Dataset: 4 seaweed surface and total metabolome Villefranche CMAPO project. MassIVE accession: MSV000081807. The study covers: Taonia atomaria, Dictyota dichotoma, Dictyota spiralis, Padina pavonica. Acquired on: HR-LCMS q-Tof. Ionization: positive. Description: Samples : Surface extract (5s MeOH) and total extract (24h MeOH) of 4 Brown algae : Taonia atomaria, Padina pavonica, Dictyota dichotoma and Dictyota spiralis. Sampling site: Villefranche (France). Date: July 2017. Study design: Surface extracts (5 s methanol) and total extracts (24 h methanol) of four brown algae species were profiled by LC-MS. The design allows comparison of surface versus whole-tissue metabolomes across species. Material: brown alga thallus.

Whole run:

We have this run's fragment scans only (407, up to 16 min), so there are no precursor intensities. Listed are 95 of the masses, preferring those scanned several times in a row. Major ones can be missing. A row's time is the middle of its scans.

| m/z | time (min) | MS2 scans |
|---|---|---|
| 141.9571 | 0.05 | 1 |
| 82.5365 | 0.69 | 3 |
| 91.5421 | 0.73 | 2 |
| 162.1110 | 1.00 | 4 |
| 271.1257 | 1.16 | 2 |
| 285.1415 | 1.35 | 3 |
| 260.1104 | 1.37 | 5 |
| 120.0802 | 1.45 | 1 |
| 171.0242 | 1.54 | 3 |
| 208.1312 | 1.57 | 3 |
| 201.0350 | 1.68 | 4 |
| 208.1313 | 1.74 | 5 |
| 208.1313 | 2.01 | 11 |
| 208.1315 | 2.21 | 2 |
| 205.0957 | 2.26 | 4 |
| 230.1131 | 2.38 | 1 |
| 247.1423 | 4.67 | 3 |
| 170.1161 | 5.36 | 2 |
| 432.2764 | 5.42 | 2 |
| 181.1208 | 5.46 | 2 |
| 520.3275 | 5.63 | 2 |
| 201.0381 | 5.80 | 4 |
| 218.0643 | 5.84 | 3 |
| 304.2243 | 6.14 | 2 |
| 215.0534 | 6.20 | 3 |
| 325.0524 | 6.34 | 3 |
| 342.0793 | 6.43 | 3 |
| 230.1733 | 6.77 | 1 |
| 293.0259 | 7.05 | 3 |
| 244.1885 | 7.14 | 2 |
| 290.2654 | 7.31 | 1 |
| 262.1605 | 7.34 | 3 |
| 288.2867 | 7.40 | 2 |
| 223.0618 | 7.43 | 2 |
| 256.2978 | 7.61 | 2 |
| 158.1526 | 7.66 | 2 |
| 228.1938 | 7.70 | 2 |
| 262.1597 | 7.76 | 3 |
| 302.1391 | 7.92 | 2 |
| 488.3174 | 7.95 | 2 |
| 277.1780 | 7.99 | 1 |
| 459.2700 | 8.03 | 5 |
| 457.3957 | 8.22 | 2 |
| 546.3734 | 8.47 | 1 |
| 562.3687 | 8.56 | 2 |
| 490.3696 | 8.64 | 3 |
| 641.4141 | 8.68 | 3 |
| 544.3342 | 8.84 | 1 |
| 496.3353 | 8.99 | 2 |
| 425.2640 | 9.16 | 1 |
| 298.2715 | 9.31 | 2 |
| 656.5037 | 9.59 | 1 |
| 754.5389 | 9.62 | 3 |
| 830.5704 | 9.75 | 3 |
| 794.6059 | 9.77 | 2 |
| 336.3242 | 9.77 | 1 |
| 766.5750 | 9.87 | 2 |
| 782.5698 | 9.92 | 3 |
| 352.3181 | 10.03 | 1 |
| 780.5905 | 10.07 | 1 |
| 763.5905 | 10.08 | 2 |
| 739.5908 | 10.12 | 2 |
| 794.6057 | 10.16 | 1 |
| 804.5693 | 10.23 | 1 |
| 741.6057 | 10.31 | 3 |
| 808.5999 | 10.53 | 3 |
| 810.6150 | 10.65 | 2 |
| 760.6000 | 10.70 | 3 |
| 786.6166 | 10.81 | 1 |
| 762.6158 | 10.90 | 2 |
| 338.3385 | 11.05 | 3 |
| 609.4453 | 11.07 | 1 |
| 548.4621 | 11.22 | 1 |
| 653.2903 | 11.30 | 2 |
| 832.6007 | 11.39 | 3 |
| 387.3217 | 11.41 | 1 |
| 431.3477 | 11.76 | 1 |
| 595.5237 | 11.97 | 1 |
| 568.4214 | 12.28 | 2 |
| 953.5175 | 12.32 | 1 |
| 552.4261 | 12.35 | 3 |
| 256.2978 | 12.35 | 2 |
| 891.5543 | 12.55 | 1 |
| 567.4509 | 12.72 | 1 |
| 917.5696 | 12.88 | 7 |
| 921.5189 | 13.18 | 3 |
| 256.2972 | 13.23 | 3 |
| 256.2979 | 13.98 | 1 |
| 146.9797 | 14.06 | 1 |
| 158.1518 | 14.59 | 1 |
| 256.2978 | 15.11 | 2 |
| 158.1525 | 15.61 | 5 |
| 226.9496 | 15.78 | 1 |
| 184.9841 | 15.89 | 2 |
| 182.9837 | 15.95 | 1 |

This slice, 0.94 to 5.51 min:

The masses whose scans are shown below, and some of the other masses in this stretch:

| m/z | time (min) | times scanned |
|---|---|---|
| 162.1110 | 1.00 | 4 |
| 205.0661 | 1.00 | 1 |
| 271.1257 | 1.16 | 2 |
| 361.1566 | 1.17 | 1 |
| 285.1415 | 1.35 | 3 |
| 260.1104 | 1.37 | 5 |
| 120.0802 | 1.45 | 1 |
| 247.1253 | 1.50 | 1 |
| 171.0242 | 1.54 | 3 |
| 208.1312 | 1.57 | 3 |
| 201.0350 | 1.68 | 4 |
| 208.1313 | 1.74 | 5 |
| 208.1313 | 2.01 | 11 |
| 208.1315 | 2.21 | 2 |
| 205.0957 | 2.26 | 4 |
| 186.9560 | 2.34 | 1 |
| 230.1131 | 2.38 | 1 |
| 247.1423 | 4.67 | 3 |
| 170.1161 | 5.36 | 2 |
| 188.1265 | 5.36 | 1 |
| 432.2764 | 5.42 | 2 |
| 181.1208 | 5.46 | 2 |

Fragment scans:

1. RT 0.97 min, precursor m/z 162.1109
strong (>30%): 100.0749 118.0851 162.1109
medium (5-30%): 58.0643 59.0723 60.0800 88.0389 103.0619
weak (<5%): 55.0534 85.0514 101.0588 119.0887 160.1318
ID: Ion formula C7H16NO3+; adduct and structure open. (p = 1.00).
Peak formulas, by exact mass:
- m/z 58.0643 C3H8N+
- m/z 60.0800 C3H10N+
- m/z 88.0389 C3H6NO2+
- m/z 100.0749 C5H10NO+
- m/z 118.0851 C5H12NO2+
- m/z 162.1109 C7H16NO3+ (precursor)

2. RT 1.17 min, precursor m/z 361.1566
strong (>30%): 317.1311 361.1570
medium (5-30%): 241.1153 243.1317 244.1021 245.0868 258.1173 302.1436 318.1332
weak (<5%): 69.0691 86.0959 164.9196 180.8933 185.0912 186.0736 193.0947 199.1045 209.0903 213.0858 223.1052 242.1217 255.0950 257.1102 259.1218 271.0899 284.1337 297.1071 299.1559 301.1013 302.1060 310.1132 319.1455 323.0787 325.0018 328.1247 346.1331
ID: Ion C15H25N2O8+, likely [M+H]+ of C15H24N2O8; structure open. (p = 0.96).
Chance of each structure for C15H24N2O8 [M+H]+:
- COC1=C(NC(C(=O)O)C(C)O)CC(O)(CO)CC1=NC=C(O)CO (in silico), p=13%
- COC1=C(NCC(C)=O)CC(O)(CO)C(O)C1=NC(C(=O)O)C(C)O, p=5%
- something else, p=82%
Peak formulas, by exact mass:
- m/z 69.0691 C5H9+
- m/z 185.0912 C8H13N2O3+
- m/z 209.0903 C10H13N2O3+
- m/z 213.0858 C9H13N2O4+
- m/z 223.1052 C11H15N2O3+
- m/z 242.1217 C8H20NO7+
- m/z 243.1317 C11H19N2O4+
- m/z 244.1021 C7H18NO8+
- m/z 245.0868 C10H15NO6+•
- m/z 255.0950 C11H15N2O5+
- m/z 257.1102 C11H17N2O5+
- m/z 258.1173 C8H20NO8+
- m/z 271.0899 C11H15N2O6+
- m/z 284.1337 C10H22NO8+
- m/z 297.1071 C13H17N2O6+
- m/z 301.1013 C12H17N2O7+
- m/z 317.1311 C13H21N2O7+
- m/z 361.1570 C15H25N2O8+ (precursor)

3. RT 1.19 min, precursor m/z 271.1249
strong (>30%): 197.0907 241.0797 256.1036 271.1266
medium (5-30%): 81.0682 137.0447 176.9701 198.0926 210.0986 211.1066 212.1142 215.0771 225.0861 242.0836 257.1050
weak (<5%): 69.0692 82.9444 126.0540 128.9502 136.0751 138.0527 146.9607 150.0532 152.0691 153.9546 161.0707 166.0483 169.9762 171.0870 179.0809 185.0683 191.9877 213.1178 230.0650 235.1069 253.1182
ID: Level 3: related to the [M+H]+ ion of Palythene, CC=CNC1=C(OC)C(=NCC(=O)O)CC(O)(CO)C1, with -CH2 (-14.0157 Da). Likely C12H18N2O5, observed as [M+H]+. The link is tentative.
Peak formulas, by exact mass:
- m/z 179.0809 C9H11N2O2+
- m/z 197.0907 C9H13N2O3+
- m/z 210.0986 C10H14N2O3+•
- m/z 212.1142 C10H16N2O3+•
- m/z 225.0861 C10H13N2O4+
- m/z 241.0797 C10H13N2O5+
- m/z 256.1036 C11H16N2O5+•
- m/z 271.1266 C12H19N2O5+ (precursor)

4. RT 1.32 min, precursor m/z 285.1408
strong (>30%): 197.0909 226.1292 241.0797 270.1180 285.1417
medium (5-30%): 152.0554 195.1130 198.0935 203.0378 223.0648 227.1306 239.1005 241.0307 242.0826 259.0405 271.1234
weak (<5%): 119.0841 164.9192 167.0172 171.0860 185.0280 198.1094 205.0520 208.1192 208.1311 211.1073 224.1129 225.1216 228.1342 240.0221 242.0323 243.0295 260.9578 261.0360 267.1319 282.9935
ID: Tentative formulas, best first: C13H21N2O5+, score 0.45. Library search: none.

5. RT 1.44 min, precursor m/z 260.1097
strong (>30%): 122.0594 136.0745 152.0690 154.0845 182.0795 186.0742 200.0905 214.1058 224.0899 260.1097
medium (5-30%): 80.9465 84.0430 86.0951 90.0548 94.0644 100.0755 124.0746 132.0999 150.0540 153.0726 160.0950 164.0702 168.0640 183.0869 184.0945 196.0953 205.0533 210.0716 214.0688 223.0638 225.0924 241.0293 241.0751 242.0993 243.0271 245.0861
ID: Ion C11H18NO6+, likely [M+H]+ of C11H17NO6; structure open. (p = 0.93). Class: Carboxylic acids and derivatives.
Peak formulas, by exact mass:
- m/z 84.0430 C4H6NO+
- m/z 86.0951 C5H12N+
- m/z 90.0548 C3H8NO2+
- m/z 94.0644 C6H8N+
- m/z 100.0755 C5H10NO+
- m/z 122.0594 C7H8NO+
- m/z 124.0746 C7H10NO+
- m/z 136.0745 C8H10NO+
- m/z 150.0540 C8H8NO2+
- m/z 152.0690 C8H10NO2+
- m/z 154.0845 C8H12NO2+
- m/z 160.0950 C7H14NO3+
- m/z 164.0702 C9H10NO2+
- m/z 168.0640 C8H10NO3+
- m/z 182.0795 C9H12NO3+
- m/z 183.0869 C9H13NO3+•
- m/z 186.0742 C8H12NO4+
- m/z 196.0953 C10H14NO3+
- m/z 200.0905 C9H14NO4+
- m/z 214.0688 C9H12NO5+
- m/z 214.1058 C10H16NO4+
- m/z 224.0899 C11H14NO4+
- m/z 260.1097 C11H18NO6+ (precursor)

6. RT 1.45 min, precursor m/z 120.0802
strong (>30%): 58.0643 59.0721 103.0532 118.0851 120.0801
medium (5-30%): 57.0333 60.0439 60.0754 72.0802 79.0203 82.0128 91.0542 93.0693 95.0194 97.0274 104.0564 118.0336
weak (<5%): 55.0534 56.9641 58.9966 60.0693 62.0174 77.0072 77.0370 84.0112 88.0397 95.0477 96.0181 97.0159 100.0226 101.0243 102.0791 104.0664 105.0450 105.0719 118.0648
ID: Ion formula C8H10N+; adduct and structure open.

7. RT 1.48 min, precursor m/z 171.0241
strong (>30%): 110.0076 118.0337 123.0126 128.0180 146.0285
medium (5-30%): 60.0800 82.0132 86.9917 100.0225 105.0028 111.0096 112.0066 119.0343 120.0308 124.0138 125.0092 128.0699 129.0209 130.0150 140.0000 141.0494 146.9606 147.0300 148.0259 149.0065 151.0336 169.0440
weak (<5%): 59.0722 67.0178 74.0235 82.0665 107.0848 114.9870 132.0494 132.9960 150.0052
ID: Losses from the precursor: HNCO to 128.0180. No confident formula. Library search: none.

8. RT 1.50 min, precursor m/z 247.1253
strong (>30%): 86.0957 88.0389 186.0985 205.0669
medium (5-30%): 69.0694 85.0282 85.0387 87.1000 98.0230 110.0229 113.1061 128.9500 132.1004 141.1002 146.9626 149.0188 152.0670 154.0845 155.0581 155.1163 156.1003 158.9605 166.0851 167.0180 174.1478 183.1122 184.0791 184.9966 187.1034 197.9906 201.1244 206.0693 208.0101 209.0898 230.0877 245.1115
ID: Fragments with one fitting formula: 86.0957 C5H12N+, 69.0694 C5H9+. Commonly read as 86.0957 (leucine or isoleucine immonium), though other structures fit. No confident formula. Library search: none.

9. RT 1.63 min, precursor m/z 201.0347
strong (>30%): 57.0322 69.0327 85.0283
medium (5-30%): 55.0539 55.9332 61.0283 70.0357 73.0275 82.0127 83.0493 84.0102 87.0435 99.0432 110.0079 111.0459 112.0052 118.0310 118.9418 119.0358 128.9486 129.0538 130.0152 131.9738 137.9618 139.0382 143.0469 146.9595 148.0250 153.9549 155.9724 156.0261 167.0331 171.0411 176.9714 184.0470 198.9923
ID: Ion formula probably C6H10NaO6+. A better scan would help confirm this. (p = 0.80).
Peak formulas, by exact mass:
- m/z 55.0539 C4H7+
- m/z 57.0322 C3H5O+
- m/z 61.0283 C2H5O2+
- m/z 69.0327 C4H5O+
- m/z 73.0275 C3H5O2+
- m/z 83.0493 C5H7O+
- m/z 85.0283 C4H5O2+
- m/z 87.0435 C4H7O2+
- m/z 99.0432 C5H7O2+

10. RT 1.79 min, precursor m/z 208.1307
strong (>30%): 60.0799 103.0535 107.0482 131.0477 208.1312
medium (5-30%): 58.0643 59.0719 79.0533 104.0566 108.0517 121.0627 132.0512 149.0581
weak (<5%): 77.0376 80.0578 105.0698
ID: Ion formula C12H18NO2+; adduct and structure open. (p = 1.00).
Peak formulas, by exact mass:
- m/z 58.0643 C3H8N+
- m/z 60.0799 C3H10N+
- m/z 79.0533 C6H7+
- m/z 103.0535 C8H7+
- m/z 107.0482 C7H7O+
- m/z 131.0477 C9H7O+
- m/z 149.0581 C9H9O2+
- m/z 208.1312 C12H18NO2+ (precursor)

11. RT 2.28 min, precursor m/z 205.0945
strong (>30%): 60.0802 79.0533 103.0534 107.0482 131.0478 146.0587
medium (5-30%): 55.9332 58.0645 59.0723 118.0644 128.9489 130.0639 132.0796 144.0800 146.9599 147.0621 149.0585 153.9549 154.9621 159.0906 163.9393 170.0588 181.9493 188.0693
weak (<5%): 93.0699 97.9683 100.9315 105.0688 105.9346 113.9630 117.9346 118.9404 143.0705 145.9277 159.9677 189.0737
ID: Ion formula C11H13N2O2+; adduct and structure open. (p = 0.99).
Peak formulas, by exact mass:
- m/z 58.0645 C3H8N+
- m/z 79.0533 C6H7+
- m/z 103.0534 C8H7+
- m/z 105.0688 C8H9+
- m/z 107.0482 C7H7O+
- m/z 118.0644 C8H8N+
- m/z 130.0639 C9H8N+
- m/z 131.0478 C9H7O+
- m/z 132.0796 C9H10N+
- m/z 144.0800 C10H10N+
- m/z 146.0587 C9H8NO+
- m/z 149.0585 C9H9O2+
- m/z 159.0906 C10H11N2+
- m/z 170.0588 C11H8NO+
- m/z 188.0693 C11H10NO2+

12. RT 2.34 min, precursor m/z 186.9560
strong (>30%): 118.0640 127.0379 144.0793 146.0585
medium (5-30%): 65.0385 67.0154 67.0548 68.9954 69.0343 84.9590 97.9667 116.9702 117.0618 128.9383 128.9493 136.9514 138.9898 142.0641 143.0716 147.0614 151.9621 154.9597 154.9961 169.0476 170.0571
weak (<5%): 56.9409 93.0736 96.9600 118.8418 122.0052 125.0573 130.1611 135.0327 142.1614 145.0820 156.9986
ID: No confident formula. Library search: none.

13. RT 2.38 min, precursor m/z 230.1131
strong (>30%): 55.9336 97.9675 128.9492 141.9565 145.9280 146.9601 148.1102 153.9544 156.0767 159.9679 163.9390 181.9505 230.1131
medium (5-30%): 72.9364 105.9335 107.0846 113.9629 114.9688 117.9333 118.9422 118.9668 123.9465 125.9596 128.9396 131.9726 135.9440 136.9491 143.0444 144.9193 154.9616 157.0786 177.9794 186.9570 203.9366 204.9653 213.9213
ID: Fragments with one fitting formula: 143.0444 C5H7N2O3+, 107.0846 C8H11+. No confident formula. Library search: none.

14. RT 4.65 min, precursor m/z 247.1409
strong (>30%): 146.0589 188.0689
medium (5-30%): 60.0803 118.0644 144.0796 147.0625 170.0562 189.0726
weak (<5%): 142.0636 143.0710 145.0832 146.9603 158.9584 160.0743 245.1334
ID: [M]+ of C14H19N2O2, probably Hypaphorine, C[N+](C)(C)C(Cc1c[nH]c2ccccc12)C(=O)O. (p = 0.88).
Chance of each structure for C14H19N2O2 [M]+:
- Hypaphorine, C[N+](C)(C)C(Cc1c[nH]c2ccccc12)C(=O)O, p=88%
- something else, p=12%
Peak formulas, by exact mass:
- m/z 60.0803 C3H10N+ protonated trimethylamine
- m/z 118.0644 C8H8N+ (piece *c1c[nH]c2ccccc12)
- m/z 144.0796 C10H10N+
- m/z 146.0589 C9H8NO+
- m/z 160.0743 C10H10NO+
- m/z 188.0689 C11H10NO2+ (piece *C(Cc1c[nH]c2ccccc12)C(=O)O)

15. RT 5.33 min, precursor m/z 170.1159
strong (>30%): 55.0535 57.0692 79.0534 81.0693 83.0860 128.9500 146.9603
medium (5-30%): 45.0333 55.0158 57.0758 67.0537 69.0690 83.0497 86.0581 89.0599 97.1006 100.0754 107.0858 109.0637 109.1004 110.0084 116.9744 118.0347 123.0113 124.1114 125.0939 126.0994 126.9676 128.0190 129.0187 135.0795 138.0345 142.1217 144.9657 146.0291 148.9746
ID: Ion formula C9H16NO2+; adduct and structure open. (p = 0.96).
Peak formulas, by exact mass:
- m/z 45.0333 C2H5O+
- m/z 55.0535 C4H7+
- m/z 57.0692 C4H9+
- m/z 67.0537 C5H7+
- m/z 69.0690 C5H9+
- m/z 79.0534 C6H7+
- m/z 81.0693 C6H9+
- m/z 83.0860 C6H11+
- m/z 97.1006 C7H13+
- m/z 100.0754 C5H10NO+
- m/z 107.0858 C8H11+
- m/z 109.0637 C7H9O+
- m/z 109.1004 C8H13+
- m/z 124.1114 C8H14N+
- m/z 135.0795 C9H11O+
- m/z 142.1217 C8H16NO+

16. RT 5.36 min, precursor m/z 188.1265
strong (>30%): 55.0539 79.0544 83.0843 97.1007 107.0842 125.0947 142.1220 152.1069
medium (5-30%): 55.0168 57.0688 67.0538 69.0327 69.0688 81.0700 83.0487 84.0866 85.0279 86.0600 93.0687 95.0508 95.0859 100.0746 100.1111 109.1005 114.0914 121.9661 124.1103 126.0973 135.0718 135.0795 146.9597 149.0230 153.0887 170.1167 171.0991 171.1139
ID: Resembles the [M+H]+ spectrum of Azelaic acid (O=C(O)CCCCCCCC(=O)O, m/z 189.1121); the precursor differs by +HN -O. Formula C9H17NO3, [M+H]+. The formula is firmer than the structure.
Peak formulas, by exact mass:
- m/z 55.0168 C3H3O+
- m/z 55.0539 C4H7+
- m/z 67.0538 C5H7+
- m/z 69.0327 C4H5O+
- m/z 69.0688 C5H9+
- m/z 79.0544 C6H7+
- m/z 81.0700 C6H9+
- m/z 83.0487 C5H7O+
- m/z 83.0843 C6H11+
- m/z 85.0279 C4H5O2+
- m/z 86.0600 C4H8NO+
- m/z 93.0687 C7H9+
- m/z 97.1007 C7H13+
- m/z 100.1111 C6H14N+
- m/z 107.0842 C8H11+
- m/z 109.1005 C8H13+
- m/z 125.0947 C8H13O+
- m/z 135.0795 C9H11O+
- m/z 142.1220 C8H16NO+
- m/z 152.1069 C9H14NO+
- m/z 170.1167 C9H16NO2+

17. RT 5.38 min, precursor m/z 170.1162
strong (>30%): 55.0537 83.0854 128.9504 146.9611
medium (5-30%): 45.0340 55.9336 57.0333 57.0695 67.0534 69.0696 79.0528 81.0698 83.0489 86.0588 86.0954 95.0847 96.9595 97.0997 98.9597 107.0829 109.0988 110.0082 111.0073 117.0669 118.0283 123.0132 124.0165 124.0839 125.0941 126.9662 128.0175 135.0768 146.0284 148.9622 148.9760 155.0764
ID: Elutes with scan 16, and together they fit one molecule, C9H17NO3, as [M+H]+ there and [M+H-H2O]+ here. So this ion is probably C9H16NO2+.
Peak formulas, by exact mass:
- m/z 45.0340 C2H5O+
- m/z 55.0537 C4H7+
- m/z 57.0333 C3H5O+
- m/z 57.0695 C4H9+
- m/z 67.0534 C5H7+
- m/z 69.0696 C5H9+
- m/z 79.0528 C6H7+
- m/z 81.0698 C6H9+
- m/z 83.0489 C5H7O+
- m/z 83.0854 C6H11+
- m/z 86.0588 C4H8NO+
- m/z 86.0954 C5H12N+
- m/z 95.0847 C7H11+
- m/z 97.0997 C7H13+

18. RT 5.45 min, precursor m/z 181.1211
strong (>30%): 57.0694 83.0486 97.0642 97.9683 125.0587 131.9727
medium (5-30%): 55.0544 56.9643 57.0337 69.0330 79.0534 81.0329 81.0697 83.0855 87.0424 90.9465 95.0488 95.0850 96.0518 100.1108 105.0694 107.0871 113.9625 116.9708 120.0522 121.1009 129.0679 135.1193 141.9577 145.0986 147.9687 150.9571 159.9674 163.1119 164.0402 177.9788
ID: Ion formula C11H17O2+; adduct and structure open. (p = 0.99).
Peak formulas, by exact mass:
- m/z 55.0544 C4H7+
- m/z 57.0337 C3H5O+
- m/z 57.0694 C4H9+
- m/z 69.0330 C4H5O+
- m/z 79.0534 C6H7+
- m/z 81.0329 C5H5O+
- m/z 81.0697 C6H9+
- m/z 83.0486 C5H7O+
- m/z 83.0855 C6H11+
- m/z 95.0488 C6H7O+
- m/z 95.0850 C7H11+
- m/z 97.0642 C6H9O+
- m/z 105.0694 C8H9+
- m/z 121.1009 C9H13+
- m/z 125.0587 C7H9O2+

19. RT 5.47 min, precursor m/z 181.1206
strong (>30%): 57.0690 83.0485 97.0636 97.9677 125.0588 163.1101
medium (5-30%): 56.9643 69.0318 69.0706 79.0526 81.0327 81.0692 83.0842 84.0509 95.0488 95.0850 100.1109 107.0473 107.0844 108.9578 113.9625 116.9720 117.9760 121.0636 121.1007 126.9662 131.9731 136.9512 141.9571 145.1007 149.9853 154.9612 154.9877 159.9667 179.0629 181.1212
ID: Ion formula C11H17O2+; adduct and structure open. (p = 0.99).
Peak formulas, by exact mass:
- m/z 57.0690 C4H9+
- m/z 81.0327 C5H5O+
- m/z 81.0692 C6H9+
- m/z 83.0485 C5H7O+
- m/z 83.0842 C6H11+
- m/z 95.0488 C6H7O+
- m/z 95.0850 C7H11+
- m/z 97.0636 C6H9O+
- m/z 107.0844 C8H11+
- m/z 121.0636 C8H9O+
- m/z 121.1007 C9H13+
- m/z 125.0588 C7H9O2+
- m/z 145.1007 C11H13+
- m/z 163.1101 C11H15O+
- m/z 181.1212 C11H17O2+ (precursor)

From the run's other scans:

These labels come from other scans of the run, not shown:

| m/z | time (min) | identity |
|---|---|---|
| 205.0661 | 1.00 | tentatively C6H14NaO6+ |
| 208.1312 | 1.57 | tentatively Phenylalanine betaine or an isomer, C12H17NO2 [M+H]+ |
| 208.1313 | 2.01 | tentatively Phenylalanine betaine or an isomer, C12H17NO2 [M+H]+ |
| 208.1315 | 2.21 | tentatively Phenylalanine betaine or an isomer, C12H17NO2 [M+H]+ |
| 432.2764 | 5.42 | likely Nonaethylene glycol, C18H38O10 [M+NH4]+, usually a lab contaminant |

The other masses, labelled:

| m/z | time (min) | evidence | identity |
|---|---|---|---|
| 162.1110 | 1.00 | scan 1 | C7H16NO3+ |
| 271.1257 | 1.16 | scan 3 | probably C12H18N2O5 [M+H]+ |
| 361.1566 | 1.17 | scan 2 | probably C15H24N2O8 [M+H]+ |
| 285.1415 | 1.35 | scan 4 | unknown |
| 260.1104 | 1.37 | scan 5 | probably C11H17NO6 [M+H]+ |
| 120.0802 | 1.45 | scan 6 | probably C8H10N+ |
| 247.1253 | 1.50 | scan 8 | unknown |
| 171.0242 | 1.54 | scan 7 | unknown |
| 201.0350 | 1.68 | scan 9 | tentatively C6H10NaO6+ |
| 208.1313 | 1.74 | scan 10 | C12H18NO2+ |
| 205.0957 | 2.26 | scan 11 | C11H13N2O2+ |
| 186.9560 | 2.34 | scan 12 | unknown |
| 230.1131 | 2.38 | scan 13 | unknown |
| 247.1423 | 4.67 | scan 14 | likely Hypaphorine, C14H19N2O2 [M]+ |
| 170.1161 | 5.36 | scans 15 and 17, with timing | probably [M+H-H2O]+ of the molecule that gives 188.1265 (C9H17NO3) |
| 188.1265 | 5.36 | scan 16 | probably C9H17NO3 [M+H]+ |
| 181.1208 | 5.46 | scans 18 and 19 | C11H17O2+ |

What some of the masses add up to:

- At 5.36 min, 2 masses probably come from one molecule, C9H17NO3: 188.1265 [M+H]+ and 170.1161 [M+H-H2O]+.